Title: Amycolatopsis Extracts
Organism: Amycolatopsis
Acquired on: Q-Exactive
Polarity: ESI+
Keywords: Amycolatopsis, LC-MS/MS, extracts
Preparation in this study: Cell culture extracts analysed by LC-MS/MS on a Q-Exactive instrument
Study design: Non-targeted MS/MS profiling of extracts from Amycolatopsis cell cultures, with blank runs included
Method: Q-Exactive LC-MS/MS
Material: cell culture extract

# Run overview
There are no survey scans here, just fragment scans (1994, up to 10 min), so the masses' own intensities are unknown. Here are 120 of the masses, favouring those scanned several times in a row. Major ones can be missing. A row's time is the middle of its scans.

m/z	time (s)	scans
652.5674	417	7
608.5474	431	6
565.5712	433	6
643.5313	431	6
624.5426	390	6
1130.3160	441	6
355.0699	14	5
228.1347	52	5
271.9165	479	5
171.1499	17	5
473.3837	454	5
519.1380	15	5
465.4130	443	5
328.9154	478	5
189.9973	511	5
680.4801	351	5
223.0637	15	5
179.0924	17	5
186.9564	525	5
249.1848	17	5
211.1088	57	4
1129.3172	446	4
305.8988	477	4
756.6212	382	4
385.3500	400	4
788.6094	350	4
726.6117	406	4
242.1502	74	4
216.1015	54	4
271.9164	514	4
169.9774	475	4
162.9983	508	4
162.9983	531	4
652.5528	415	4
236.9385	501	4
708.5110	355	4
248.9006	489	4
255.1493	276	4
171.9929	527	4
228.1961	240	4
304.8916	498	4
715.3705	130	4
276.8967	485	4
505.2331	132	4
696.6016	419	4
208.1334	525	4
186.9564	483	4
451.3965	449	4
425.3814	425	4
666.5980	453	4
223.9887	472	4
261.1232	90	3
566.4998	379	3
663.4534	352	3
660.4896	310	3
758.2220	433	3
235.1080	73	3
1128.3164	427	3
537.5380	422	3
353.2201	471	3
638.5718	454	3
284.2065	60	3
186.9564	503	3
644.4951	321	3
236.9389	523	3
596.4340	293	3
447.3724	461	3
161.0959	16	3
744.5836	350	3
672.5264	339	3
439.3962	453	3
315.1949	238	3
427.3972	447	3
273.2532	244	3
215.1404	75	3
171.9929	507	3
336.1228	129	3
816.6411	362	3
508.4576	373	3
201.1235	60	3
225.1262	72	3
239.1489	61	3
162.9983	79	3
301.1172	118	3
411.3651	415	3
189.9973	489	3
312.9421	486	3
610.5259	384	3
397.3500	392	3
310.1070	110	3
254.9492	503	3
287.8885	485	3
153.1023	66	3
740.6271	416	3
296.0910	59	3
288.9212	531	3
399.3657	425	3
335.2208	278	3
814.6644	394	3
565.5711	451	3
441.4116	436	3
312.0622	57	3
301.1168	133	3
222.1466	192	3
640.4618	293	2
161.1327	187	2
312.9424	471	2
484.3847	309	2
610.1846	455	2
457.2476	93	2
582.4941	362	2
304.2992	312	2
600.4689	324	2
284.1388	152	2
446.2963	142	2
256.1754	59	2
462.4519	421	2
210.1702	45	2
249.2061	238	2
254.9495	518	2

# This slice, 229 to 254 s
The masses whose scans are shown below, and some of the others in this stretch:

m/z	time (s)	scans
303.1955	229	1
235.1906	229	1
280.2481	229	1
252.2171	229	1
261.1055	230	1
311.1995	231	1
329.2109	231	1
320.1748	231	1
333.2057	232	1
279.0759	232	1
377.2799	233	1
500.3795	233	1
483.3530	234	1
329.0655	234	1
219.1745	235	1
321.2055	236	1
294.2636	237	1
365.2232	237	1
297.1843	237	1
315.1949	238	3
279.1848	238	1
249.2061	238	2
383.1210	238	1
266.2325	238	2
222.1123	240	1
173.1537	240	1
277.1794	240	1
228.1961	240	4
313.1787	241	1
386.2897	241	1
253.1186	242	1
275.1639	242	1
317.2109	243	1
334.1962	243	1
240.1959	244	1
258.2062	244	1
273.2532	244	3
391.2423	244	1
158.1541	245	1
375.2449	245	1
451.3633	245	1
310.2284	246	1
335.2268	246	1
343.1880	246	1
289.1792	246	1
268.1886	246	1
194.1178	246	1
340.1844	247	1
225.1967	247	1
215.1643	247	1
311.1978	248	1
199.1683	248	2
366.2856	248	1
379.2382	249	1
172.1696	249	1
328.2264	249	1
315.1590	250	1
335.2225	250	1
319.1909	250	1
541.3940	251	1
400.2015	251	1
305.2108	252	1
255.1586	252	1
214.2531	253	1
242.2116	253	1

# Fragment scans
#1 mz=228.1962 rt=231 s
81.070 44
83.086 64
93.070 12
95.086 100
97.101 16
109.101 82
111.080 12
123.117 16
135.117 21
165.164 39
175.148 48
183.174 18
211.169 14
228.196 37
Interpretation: Ion formula C13H26NO2+; adduct and structure open. Class: Fatty Acyls.
Peaks:
81.070 C6H9+ (C7H17NO2 lost)
83.086 C6H11+ (C7H15NO2 lost)
93.070 C7H9+
95.086 C7H11+ (C6H15NO2 lost)
97.101 C7H13+ (C6H13NO2 lost)
109.101 C8H13+ (C5H13NO2 lost)
111.080 C7H11O+ (C6H15NO lost)
123.117 C9H15+ (C4H11NO2 lost)
135.117 C10H15+
165.164 C12H21+ (CH5NO2 lost)
175.148 C13H19+ (2 H2O + NH3 lost)
183.174 C12H23O+ (CH3NO lost)
211.169 C13H23O2+ (NH3 lost)
228.196 C13H26NO2+ precursor

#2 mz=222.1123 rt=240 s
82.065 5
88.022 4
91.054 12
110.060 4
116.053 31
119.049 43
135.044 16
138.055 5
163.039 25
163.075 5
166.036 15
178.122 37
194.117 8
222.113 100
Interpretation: Ion formula C12H16NO3+; adduct and structure open.
Peaks:
82.065 C5H8N+ (C7H8O3 lost)
91.054 C7H7+ (C5H9NO3 lost)
110.060 C6H8NO+ (C6H8O2 lost)
119.049 C8H7O+ (C4H9NO2 lost)
135.044 C8H7O2+ (C4H9NO lost)
138.055 C7H8NO2+ (C5H8O lost)
163.039 C9H7O3+ (C3H9N lost)
163.075 C10H11O2+ (C2H5NO lost)
178.122 C11H16NO+ (CO2 lost)
194.117 C11H16NO2+ (CO lost)
222.113 C12H16NO3+ precursor

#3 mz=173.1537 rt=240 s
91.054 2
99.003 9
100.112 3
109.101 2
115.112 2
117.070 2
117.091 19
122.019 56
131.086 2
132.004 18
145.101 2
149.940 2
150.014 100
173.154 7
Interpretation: C10H21O2+; most likely C10H20O2 as [M+H]+. No structure assigned. Much of the strong signal is not assigned to this ion.

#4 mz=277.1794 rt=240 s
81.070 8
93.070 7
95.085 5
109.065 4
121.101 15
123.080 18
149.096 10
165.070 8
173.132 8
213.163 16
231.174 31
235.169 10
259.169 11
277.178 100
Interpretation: C17H25O3+; most likely C17H24O3 as [M+H]+. No structure assigned.
Ranked candidates for C17H24O3 [M+H]+:
13-Keto-8(14)-Podocarpen-18-oic acid, CC1(C(=O)O)CCCC2(C)C3CCC(=O)C=C3CCC12: 55%
CC1(C(=O)O)CCC2C(CCC3=CC(=O)CCC32C)C1: 4%
CC(C)=C1CC(C)(C(=O)O)C23CCCC12CC(=O)CC3: 3%
not listed: 38%
Peaks:
81.070 C6H9+ (C11H16O3 lost)
93.070 C7H9+ (C10H16O3 lost)
95.085 C7H11+ (C10H14O3 lost)
109.065 C7H9O+ (C10H16O2 lost)
121.101 C9H13+ (C8H12O3 lost)
123.080 C8H11O+ (C9H14O2 lost)
149.096 C10H13O+ (C7H12O2 lost)
173.132 C13H17+ (C4H8O3 lost)
213.163 C16H21+ (CH2O2 + H2O lost)
231.174 C16H23O+ (CH2O2 lost)
235.169 C15H23O2+ (C2H2O lost)
259.169 C17H23O2+ (H2O lost)
277.178 C17H25O3+ precursor

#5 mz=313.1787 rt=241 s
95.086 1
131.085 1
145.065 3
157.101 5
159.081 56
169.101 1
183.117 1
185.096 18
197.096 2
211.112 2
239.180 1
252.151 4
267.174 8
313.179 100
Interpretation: C20H25O3+; most likely C20H24O3 as [M+H]+. No structure assigned. Class: Prenol lipids.
Ranked candidates:
C=C(C)c1ccc2c(c1)C(=O)CC1C(C)(C(=O)O)CCCC21C as [M+H]+ (in silico): 9%
15-Hydroxy-7-oxodehydroabietic acid, CC(C)(O)c1ccc2c(c1)C(=O)CC1C(C)(C(=O)O)CCCC21C as [M+H-H2O]+: 8%
not listed: 83%
Peaks:
145.065 C10H9O+ (C10H16O2 lost)
157.101 C12H13+ (C8H12O3 lost)
159.081 C11H11O+ (C9H14O2 lost)
185.096 C13H13O+ (C7H12O2 lost)
211.112 C15H15O+ (C5H10O2 lost)
267.174 C19H23O+ (CH2O2 lost)
313.179 C20H25O3+ precursor

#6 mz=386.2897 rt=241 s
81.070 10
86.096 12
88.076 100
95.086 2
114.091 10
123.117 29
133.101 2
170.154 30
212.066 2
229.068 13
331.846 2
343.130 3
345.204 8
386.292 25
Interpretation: [M+H]+ of C21H39NO5; a weak lead is COC(=O)CCCCCCCCC(=O)OC1CC(C)(C)N(OC)C(C)(C)C1 or something close to it. Class: Fatty Acyls.
Peaks:
81.070 C6H9+
86.096 C5H12N+
88.076 C4H10NO+
114.091 C6H12NO+
123.117 C9H15+
170.154 C10H20NO+
386.292 C21H40NO5+ precursor

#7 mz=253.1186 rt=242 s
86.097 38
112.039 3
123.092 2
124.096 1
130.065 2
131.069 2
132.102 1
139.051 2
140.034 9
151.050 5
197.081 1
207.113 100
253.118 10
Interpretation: C12H17N2O4+; most likely C12H16N2O4 as [M+H]+. No structure assigned. Class: Carboxylic acids and derivatives.
Ranked candidates for C12H16N2O4 [M+H]+:
CCC(C)C(NC(=O)c1ncccc1O)C(=O)O: 16%
not listed: 84%
Peaks:
86.097 C5H12N+ (C7H5NO4 lost)
140.034 C6H6NO3+ (C6H11NO lost)
151.050 C7H7N2O2+ (C5H10O2 lost)
207.113 C11H15N2O2+ (CH2O2 lost)
253.118 C12H17N2O4+ precursor

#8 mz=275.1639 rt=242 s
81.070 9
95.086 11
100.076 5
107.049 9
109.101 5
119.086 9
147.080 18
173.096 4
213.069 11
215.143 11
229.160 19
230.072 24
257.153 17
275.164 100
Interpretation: Ion formula C17H23O3+; adduct and structure open.
Peaks:
81.070 C6H9+ (C11H14O3 lost)
95.086 C7H11+ (C10H12O3 lost)
107.049 C7H7O+ (C10H16O2 lost)
109.101 C8H13+ (C9H10O3 lost)
119.086 C9H11+ (C8H12O3 lost)
147.080 C10H11O+ (C7H12O2 lost)
173.096 C12H13O+ (C5H10O2 lost)
215.143 C15H19O+ (C2H4O2 lost)
229.160 C16H21O+ (CH2O2 lost)
257.153 C17H21O2+ (H2O lost)
275.164 C17H23O3+ precursor

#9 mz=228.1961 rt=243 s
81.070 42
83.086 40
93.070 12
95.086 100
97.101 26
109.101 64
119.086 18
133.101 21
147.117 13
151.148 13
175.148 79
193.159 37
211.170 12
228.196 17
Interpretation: Ion formula C13H26NO2+; adduct and structure open. Class: Fatty Acyls.
Peaks:
81.070 C6H9+ (C7H17NO2 lost)
83.086 C6H11+ (C7H15NO2 lost)
93.070 C7H9+
95.086 C7H11+ (C6H15NO2 lost)
97.101 C7H13+ (C6H13NO2 lost)
109.101 C8H13+ (C5H13NO2 lost)
119.086 C9H11+
133.101 C10H13+
147.117 C11H15+
151.148 C11H19+ (C2H7NO2 lost)
175.148 C13H19+ (2 H2O + NH3 lost)
193.159 C13H21O+ (H2O + NH3 lost)
211.170 C13H23O2+ (NH3 lost)
228.196 C13H26NO2+ precursor

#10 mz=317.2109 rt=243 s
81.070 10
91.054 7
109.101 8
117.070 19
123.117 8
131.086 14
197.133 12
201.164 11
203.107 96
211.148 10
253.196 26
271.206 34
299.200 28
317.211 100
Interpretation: C20H29O3+; most likely C20H28O3 as [M+H]+. No structure assigned.
Ranked candidates for C20H28O3 [M+H]+:
CC(C)(O)c1ccc2c(c1)CCC1C(C)(C(=O)O)CCCC21C: 23%
15,18-Dihydroxyabieta-8,11,13-trien-7-one, CC(C)(O)c1ccc2c(c1)C(=O)CC1C(C)(CO)CCCC21C: 14%
not listed: 63%
Peaks:
81.070 C6H9+
91.054 C7H7+
109.101 C8H13+
117.070 C9H9+
123.117 C9H15+ (C11H14O3 lost)
131.086 C10H11+ (C10H18O3 lost)
197.133 C15H17+ (C5H12O3 lost)
201.164 C15H21+ (C5H8O3 lost)
203.107 C13H15O2+ (C7H14O lost)
211.148 C16H19+ (C4H10O3 lost)
253.196 C19H25+ (CH2O2 + H2O lost)
271.206 C19H27O+ (CH2O2 lost)
299.200 C20H27O2+ (H2O lost)
317.211 C20H29O3+ precursor

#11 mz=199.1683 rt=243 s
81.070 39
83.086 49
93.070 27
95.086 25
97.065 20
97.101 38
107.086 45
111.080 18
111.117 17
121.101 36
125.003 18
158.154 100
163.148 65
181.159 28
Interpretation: C12H23O2+; most likely C12H22O2 as [M+H]+. No structure assigned.
Peaks:
81.070 C6H9+ (C6H14O2 lost)
83.086 C6H11+ (C6H12O2 lost)
93.070 C7H9+
95.086 C7H11+ (C5H12O2 lost)
97.065 C6H9O+ (C6H14O lost)
97.101 C7H13+ (C5H10O2 lost)
107.086 C8H11+
111.080 C7H11O+ (C5H12O lost)
111.117 C8H15+ (C4H8O2 lost)
121.101 C9H13+
163.148 C12H19+ (2 H2O lost)
181.159 C12H21O+ (H2O lost)

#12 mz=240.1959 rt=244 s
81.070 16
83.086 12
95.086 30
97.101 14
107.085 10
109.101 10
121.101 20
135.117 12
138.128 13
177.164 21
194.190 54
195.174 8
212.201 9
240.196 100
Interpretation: Ion formula C14H26NO2+; adduct and structure open.
Peaks:
81.070 C6H9+ (C8H17NO2 lost)
83.086 C6H11+ (C8H15NO2 lost)
95.086 C7H11+ (C7H15NO2 lost)
97.101 C7H13+ (C7H13NO2 lost)
107.085 C8H11+ (C6H15NO2 lost)
109.101 C8H13+ (C6H13NO2 lost)
121.101 C9H13+ (C5H13NO2 lost)
135.117 C10H15+ (C4H11NO2 lost)
138.128 C9H16N+ (C5H10O2 lost)
177.164 C13H21+ (CH5NO2 lost)
194.190 C13H24N+ (CH2O2 lost)
195.174 C13H23O+ (CH3NO lost)
212.201 C13H26NO+ (CO lost)
240.196 C14H26NO2+ precursor

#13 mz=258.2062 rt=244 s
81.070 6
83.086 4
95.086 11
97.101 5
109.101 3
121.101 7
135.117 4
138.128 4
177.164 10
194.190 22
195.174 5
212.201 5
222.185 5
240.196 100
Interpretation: C14H28NO3+; most likely C14H27NO3 as [M+H]+. No structure assigned. Class: Fatty Acyls.
Ranked candidates for C14H27NO3 [M+H]+:
14-amino-14-oxotetradecanoic acid, NC(=O)CCCCCCCCCCCCC(=O)O (in silico): 12%
14-amino-7-oxotetradecanoic acid, NCCCCCCCC(=O)CCCCCC(=O)O: 6%
not listed: 82%
Peaks:
81.070 C6H9+ (C8H19NO3 lost)
83.086 C6H11+ (C8H17NO3 lost)
95.086 C7H11+ (C7H17NO3 lost)
97.101 C7H13+ (C7H15NO3 lost)
121.101 C9H13+
138.128 C9H16N+ (C5H12O3 lost)
177.164 C13H21+
194.190 C13H24N+ (CH2O2 + H2O lost)
195.174 C13H23O+ (CH5NO2 lost)
212.201 C13H26NO+ (CH2O2 lost)
222.185 C14H24NO+ (2 H2O lost)
240.196 C14H26NO2+ (H2O lost)

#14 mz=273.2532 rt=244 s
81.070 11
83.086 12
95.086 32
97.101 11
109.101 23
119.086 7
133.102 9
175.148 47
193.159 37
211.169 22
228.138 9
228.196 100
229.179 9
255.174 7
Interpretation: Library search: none. No formula scored well. Precursor loses C2H7N to 228.196. Low-mass fragments fit 97.101 C7H13+, 83.086 C6H11+.

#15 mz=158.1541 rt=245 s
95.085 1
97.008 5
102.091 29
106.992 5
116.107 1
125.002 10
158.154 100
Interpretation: C9H20NO+; most likely C9H19NO as [M+H]+. No structure assigned.
Peaks:
102.091 C5H12NO+ (C4H8 lost)
158.154 C9H20NO+ precursor

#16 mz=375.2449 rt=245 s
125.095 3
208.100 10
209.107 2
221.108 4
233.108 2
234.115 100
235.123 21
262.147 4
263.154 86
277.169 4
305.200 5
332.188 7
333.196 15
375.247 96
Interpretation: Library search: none. Formula candidates: C25H31N2O+, score 0.32.

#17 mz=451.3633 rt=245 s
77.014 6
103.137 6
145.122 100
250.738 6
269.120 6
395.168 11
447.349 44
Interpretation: Ion formula probably C24H51O7+.
Ranked candidates for C24H50O7 [M+H]+:
OCCCCOCCCCOCCCCOCCCCOCCCCOCCCCO: 14%
not listed: 86%
Peaks:
145.122 C8H17O2+

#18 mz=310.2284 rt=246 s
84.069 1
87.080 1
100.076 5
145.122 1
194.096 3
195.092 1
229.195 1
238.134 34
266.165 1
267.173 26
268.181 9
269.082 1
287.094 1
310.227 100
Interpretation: Ion formula probably C20H28N3+.
Ranked candidates:
CCCN(CCC)c1ccc(N=C2C=CC(=[N+](C)C)C=C2)cc1 as [M]+: 17%
CCc1cn(CC)c2c(-c3c(C)nn(C(C)C)c3C)cccc12 as [M+H]+: 11%
Cc1cc(C(C)C)ncc1N1c2ccccc2N(C(C)C)C1C as [M+H]+: 8%
not listed: 64%
Peaks:
194.096 C14H12N+ (C6H16N2 lost)
238.134 C15H16N3+ (C5H12 lost)
267.173 C17H21N3+•
268.181 C17H22N3+ (C3H6 lost)
310.227 C20H28N3+ precursor

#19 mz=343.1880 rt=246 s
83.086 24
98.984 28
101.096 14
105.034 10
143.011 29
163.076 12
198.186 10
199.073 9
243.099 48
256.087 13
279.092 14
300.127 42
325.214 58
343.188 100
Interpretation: C14H32O7P+; most likely C14H31O7P as [M+H]+. No structure assigned.
Ranked candidates for C14H31O7P [M+H]+:
bis(2-butoxyethyl) 2-hydroxyethyl phosphate, CCCCOCCOP(=O)(OCCO)OCCOCCCC: 38%
2-butoxyethyl bis(2-ethoxyethyl) phosphate, CCCCOCCOP(=O)(OCCOCC)OCCOCC: 13%
not listed: 49%
Peaks:
83.086 C6H11+
98.984 H4O4P+
101.096 C6H13O+
105.034 C7H5O+
143.011 C2H8O5P+
163.076 C10H11O2+
199.073 C6H16O5P+ (C8H16O2 lost)
243.099 C8H20O6P+ (C6H12O lost)
343.188 C14H32O7P+ precursor

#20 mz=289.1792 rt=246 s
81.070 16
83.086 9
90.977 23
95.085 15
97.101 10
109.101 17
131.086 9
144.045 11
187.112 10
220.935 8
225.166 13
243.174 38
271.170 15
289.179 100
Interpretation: Ion formula C18H25O3+; adduct and structure open.
Peaks:
81.070 C6H9+
83.086 C6H11+
95.085 C7H11+ (C11H14O3 lost)
97.101 C7H13+ (C11H12O3 lost)
109.101 C8H13+ (C10H12O3 lost)
131.086 C10H11+ (C8H14O3 lost)
187.112 C13H15O+ (C5H10O2 lost)
243.174 C17H23O+ (CH2O2 lost)
271.170 C18H23O2+ (H2O lost)
289.179 C18H25O3+ precursor

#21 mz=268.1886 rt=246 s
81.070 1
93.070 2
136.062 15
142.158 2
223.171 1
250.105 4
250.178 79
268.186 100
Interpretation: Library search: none. Formula candidates: C13H27NNaO3+, score 0.09. Precursor loses H2O to 250.178.

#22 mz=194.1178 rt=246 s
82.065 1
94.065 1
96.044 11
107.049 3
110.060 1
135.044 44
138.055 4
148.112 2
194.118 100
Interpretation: C11H16NO2+; most likely C11H15NO2 as [M+H]+. No structure assigned.
Peaks:
96.044 C5H6NO+ (C6H10O lost)
107.049 C7H7O+ (C4H9NO lost)
135.044 C8H7O2+ (C3H9N lost)
138.055 C7H8NO2+ (C4H8 lost)
148.112 C10H14N+ (CH2O2 lost)
194.118 C11H16NO2+ precursor

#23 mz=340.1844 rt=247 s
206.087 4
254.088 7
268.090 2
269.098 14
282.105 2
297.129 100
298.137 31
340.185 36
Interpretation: C20H26N3S+; most likely C20H25N3S as [M+H]+. No structure assigned.
Peaks:
269.098 C15H15N3S+•
297.129 C17H19N3S+•
298.137 C17H20N3S+ (C3H6 lost)
340.185 C20H26N3S+ precursor

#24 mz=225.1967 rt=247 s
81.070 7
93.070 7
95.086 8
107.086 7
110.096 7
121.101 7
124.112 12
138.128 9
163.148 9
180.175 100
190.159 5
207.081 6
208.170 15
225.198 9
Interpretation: Ion formula C13H25N2O+; adduct and structure open.
Peaks:
81.070 C6H9+ (C7H16N2O lost)
93.070 C7H9+ (C6H16N2O lost)
95.086 C7H11+ (C6H14N2O lost)
107.086 C8H11+ (C5H14N2O lost)
110.096 C7H12N+ (C6H13NO lost)
121.101 C9H13+ (C4H12N2O lost)
124.112 C8H14N+ (C5H11NO lost)
138.128 C9H16N+ (C4H9NO lost)
163.148 C12H19+ (CH6N2O lost)
180.175 C12H22N+ (CH3NO lost)
190.159 C13H20N+ (H2O + NH3 lost)
208.170 C13H22NO+ (NH3 lost)
225.198 C13H25N2O+ precursor

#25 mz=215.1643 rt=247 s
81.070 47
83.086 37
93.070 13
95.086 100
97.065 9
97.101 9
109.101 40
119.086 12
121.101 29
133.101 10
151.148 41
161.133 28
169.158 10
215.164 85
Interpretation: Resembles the [M+H]+ spectrum of 3-Hydroxydecanoic acid (CCCCCCCC(O)CC(=O)O, m/z 189.1485); the precursor differs by +C2H2. So [M+H]+ of C12H22O3. The formula is firmer than the structure.
Peaks:
81.070 C6H9+ (C6H14O3 lost)
83.086 C6H11+ (C6H12O3 lost)
93.070 C7H9+
95.086 C7H11+ (C5H12O3 lost)
97.065 C6H9O+ (C6H14O2 lost)
97.101 C7H13+ (C5H10O3 lost)
109.101 C8H13+ (C4H10O3 lost)
119.086 C9H11+
121.101 C9H13+
133.101 C10H13+
161.133 C12H17+ (3 H2O lost)
215.164 C12H23O3+ precursor

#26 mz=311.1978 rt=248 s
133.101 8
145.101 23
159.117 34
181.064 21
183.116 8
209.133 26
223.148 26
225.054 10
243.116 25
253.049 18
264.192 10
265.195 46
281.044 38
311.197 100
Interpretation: Ion formula probably C16H27N2O4+. The call may need more than this one scan.

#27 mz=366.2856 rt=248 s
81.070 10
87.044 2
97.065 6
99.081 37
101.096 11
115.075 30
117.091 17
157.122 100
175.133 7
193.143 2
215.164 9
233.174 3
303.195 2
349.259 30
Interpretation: C18H40NO6+; most likely C18H36O6 as [M+NH4]+. No structure assigned.
Ranked candidates for C18H36O6 [M+NH4]+:
C=CCOCC(C)OCC(C)OCC(C)OCC(C)OCC(C)O: 17%
CC1COC(C)COC(C)COC(C)COC(C)COC(C)CO1: 11%
1,5,9,13,17,21-hexaoxacyclotetracosane, C1COCCCOCCCOCCCOCCCOCCCOC1: 7%
C=CCOC(C)COC(C)COC(C)COC(C)COC(C)CO: 4%
not listed: 61%
Peaks:
81.070 C6H9+
97.065 C6H9O+
99.081 C6H11O+
101.096 C6H13O+
115.075 C6H11O2+
117.091 C6H13O2+
157.122 C9H17O2+
175.133 C9H19O3+ (C9H21NO3 lost)
349.259 C18H37O6+ (NH3 lost)

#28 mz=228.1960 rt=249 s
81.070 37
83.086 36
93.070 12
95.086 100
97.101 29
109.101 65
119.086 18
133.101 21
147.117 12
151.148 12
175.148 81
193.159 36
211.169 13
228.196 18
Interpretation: Ion formula C13H26NO2+; adduct and structure open. Class: Fatty Acyls.
Peaks:
81.070 C6H9+ (C7H17NO2 lost)
83.086 C6H11+ (C7H15NO2 lost)
93.070 C7H9+
95.086 C7H11+ (C6H15NO2 lost)
97.101 C7H13+ (C6H13NO2 lost)
109.101 C8H13+ (C5H13NO2 lost)
119.086 C9H11+
133.101 C10H13+
147.117 C11H15+
151.148 C11H19+ (C2H7NO2 lost)
175.148 C13H19+ (2 H2O + NH3 lost)
193.159 C13H21O+ (H2O + NH3 lost)
211.169 C13H23O2+ (NH3 lost)
228.196 C13H26NO2+ precursor

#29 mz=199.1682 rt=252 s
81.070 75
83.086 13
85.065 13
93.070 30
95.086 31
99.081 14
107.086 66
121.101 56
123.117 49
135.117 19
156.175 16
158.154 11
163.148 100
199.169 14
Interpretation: Ion formula C12H23O2+; adduct and structure open.
Peaks:
81.070 C6H9+ (C6H14O2 lost)
83.086 C6H11+ (C6H12O2 lost)
85.065 C5H9O+ (C7H14O lost)
93.070 C7H9+
95.086 C7H11+ (C5H12O2 lost)
99.081 C6H11O+ (C6H12O lost)
107.086 C8H11+
121.101 C9H13+
123.117 C9H15+ (C3H8O2 lost)
135.117 C10H15+
163.148 C12H19+ (2 H2O lost)
199.169 C12H23O2+ precursor

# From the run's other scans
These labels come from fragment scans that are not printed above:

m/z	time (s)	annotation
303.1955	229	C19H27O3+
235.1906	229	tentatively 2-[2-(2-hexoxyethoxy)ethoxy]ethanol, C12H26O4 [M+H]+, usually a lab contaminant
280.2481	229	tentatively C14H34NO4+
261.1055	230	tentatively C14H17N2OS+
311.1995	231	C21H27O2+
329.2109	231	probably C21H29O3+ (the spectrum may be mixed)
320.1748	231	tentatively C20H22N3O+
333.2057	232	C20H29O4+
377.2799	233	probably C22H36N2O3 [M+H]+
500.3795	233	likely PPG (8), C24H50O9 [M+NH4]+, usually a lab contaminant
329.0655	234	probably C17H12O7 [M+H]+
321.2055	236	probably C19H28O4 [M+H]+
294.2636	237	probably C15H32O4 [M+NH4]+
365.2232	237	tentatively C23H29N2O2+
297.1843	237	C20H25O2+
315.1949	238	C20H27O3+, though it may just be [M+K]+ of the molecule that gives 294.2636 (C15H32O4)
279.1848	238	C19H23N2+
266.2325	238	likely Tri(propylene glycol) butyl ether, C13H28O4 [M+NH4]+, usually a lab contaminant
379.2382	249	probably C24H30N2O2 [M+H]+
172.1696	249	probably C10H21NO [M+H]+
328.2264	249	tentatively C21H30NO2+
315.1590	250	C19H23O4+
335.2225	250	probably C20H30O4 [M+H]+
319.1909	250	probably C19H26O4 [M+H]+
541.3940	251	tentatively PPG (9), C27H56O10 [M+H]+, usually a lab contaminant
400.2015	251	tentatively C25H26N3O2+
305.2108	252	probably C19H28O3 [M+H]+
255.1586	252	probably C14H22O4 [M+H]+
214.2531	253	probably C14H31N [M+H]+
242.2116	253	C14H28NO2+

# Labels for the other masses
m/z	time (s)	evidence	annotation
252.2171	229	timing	probably [M+NH4]+ of the molecule that gives 235.1906 (tentatively 2-[2-(2-hexoxyethoxy)ethoxy]ethanol), usually a lab contaminant
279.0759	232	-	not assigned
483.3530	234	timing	probably [M+H]+ of the molecule that gives 500.3795 (likely PPG (8)), usually a lab contaminant
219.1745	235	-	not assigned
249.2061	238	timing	probably [M+H]+ of the molecule that gives 266.2325 (likely Tri(propylene glycol) butyl ether), usually a lab contaminant
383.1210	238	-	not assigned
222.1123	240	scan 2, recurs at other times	C12H16NO3+ (perhaps background, or a peak's tail)
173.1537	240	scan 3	probably C10H20O2 [M+H]+ (the spectrum may be mixed)
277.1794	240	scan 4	probably C17H24O3 [M+H]+
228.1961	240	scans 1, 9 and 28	C13H26NO2+
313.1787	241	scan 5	probably C20H24O3 [M+H]+
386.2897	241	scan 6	tentatively COC(=O)CCCCCCCCC(=O)OC1CC(C)(C)N(OC)C(C)(C)C1 or an isomer, C21H39NO5 [M+H]+, usually a lab contaminant
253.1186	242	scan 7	probably C12H16N2O4 [M+H]+
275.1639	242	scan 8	C17H23O3+
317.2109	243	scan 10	probably C20H28O3 [M+H]+
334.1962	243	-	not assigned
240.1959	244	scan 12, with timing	probably [M+H-H2O]+ of the molecule that gives 258.2062 (C14H27NO3)
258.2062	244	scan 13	probably C14H27NO3 [M+H]+
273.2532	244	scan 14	not assigned
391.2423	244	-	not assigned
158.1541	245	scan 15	probably C9H19NO [M+H]+
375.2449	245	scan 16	not assigned
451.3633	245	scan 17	tentatively C24H51O7+
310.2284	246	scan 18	tentatively C20H28N3+
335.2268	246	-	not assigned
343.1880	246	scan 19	probably C14H31O7P [M+H]+
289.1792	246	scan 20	C18H25O3+
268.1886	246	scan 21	not assigned
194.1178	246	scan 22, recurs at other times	probably C11H15NO2 [M+H]+ (perhaps background, or a peak's tail)
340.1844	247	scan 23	probably C20H25N3S [M+H]+
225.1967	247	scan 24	C13H25N2O+
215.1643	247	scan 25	probably C12H22O3 [M+H]+
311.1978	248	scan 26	tentatively C16H27N2O4+
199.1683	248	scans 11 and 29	probably C12H22O2 [M+H]+
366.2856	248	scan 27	probably C18H36O6 [M+NH4]+

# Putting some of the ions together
- At 229 s, 2 masses probably come from one molecule, tentatively 2-[2-(2-hexoxyethoxy)ethoxy]ethanol (C12H26O4), usually a lab contaminant: 235.1906 [M+H]+ and 252.2171 [M+NH4]+.
- At 233 s, 2 masses probably come from one molecule, likely PPG (8) (C24H50O9), usually a lab contaminant: 500.3795 [M+NH4]+ and 483.3530 [M+H]+.
- At 238 s, 2 masses probably come from one molecule, likely Tri(propylene glycol) butyl ether (C13H28O4), usually a lab contaminant: 266.2325 [M+NH4]+ and 249.2061 [M+H]+.
- At 244 s, 2 masses probably come from one molecule, C14H27NO3: 258.2062 [M+H]+ and 240.1959 [M+H-H2O]+.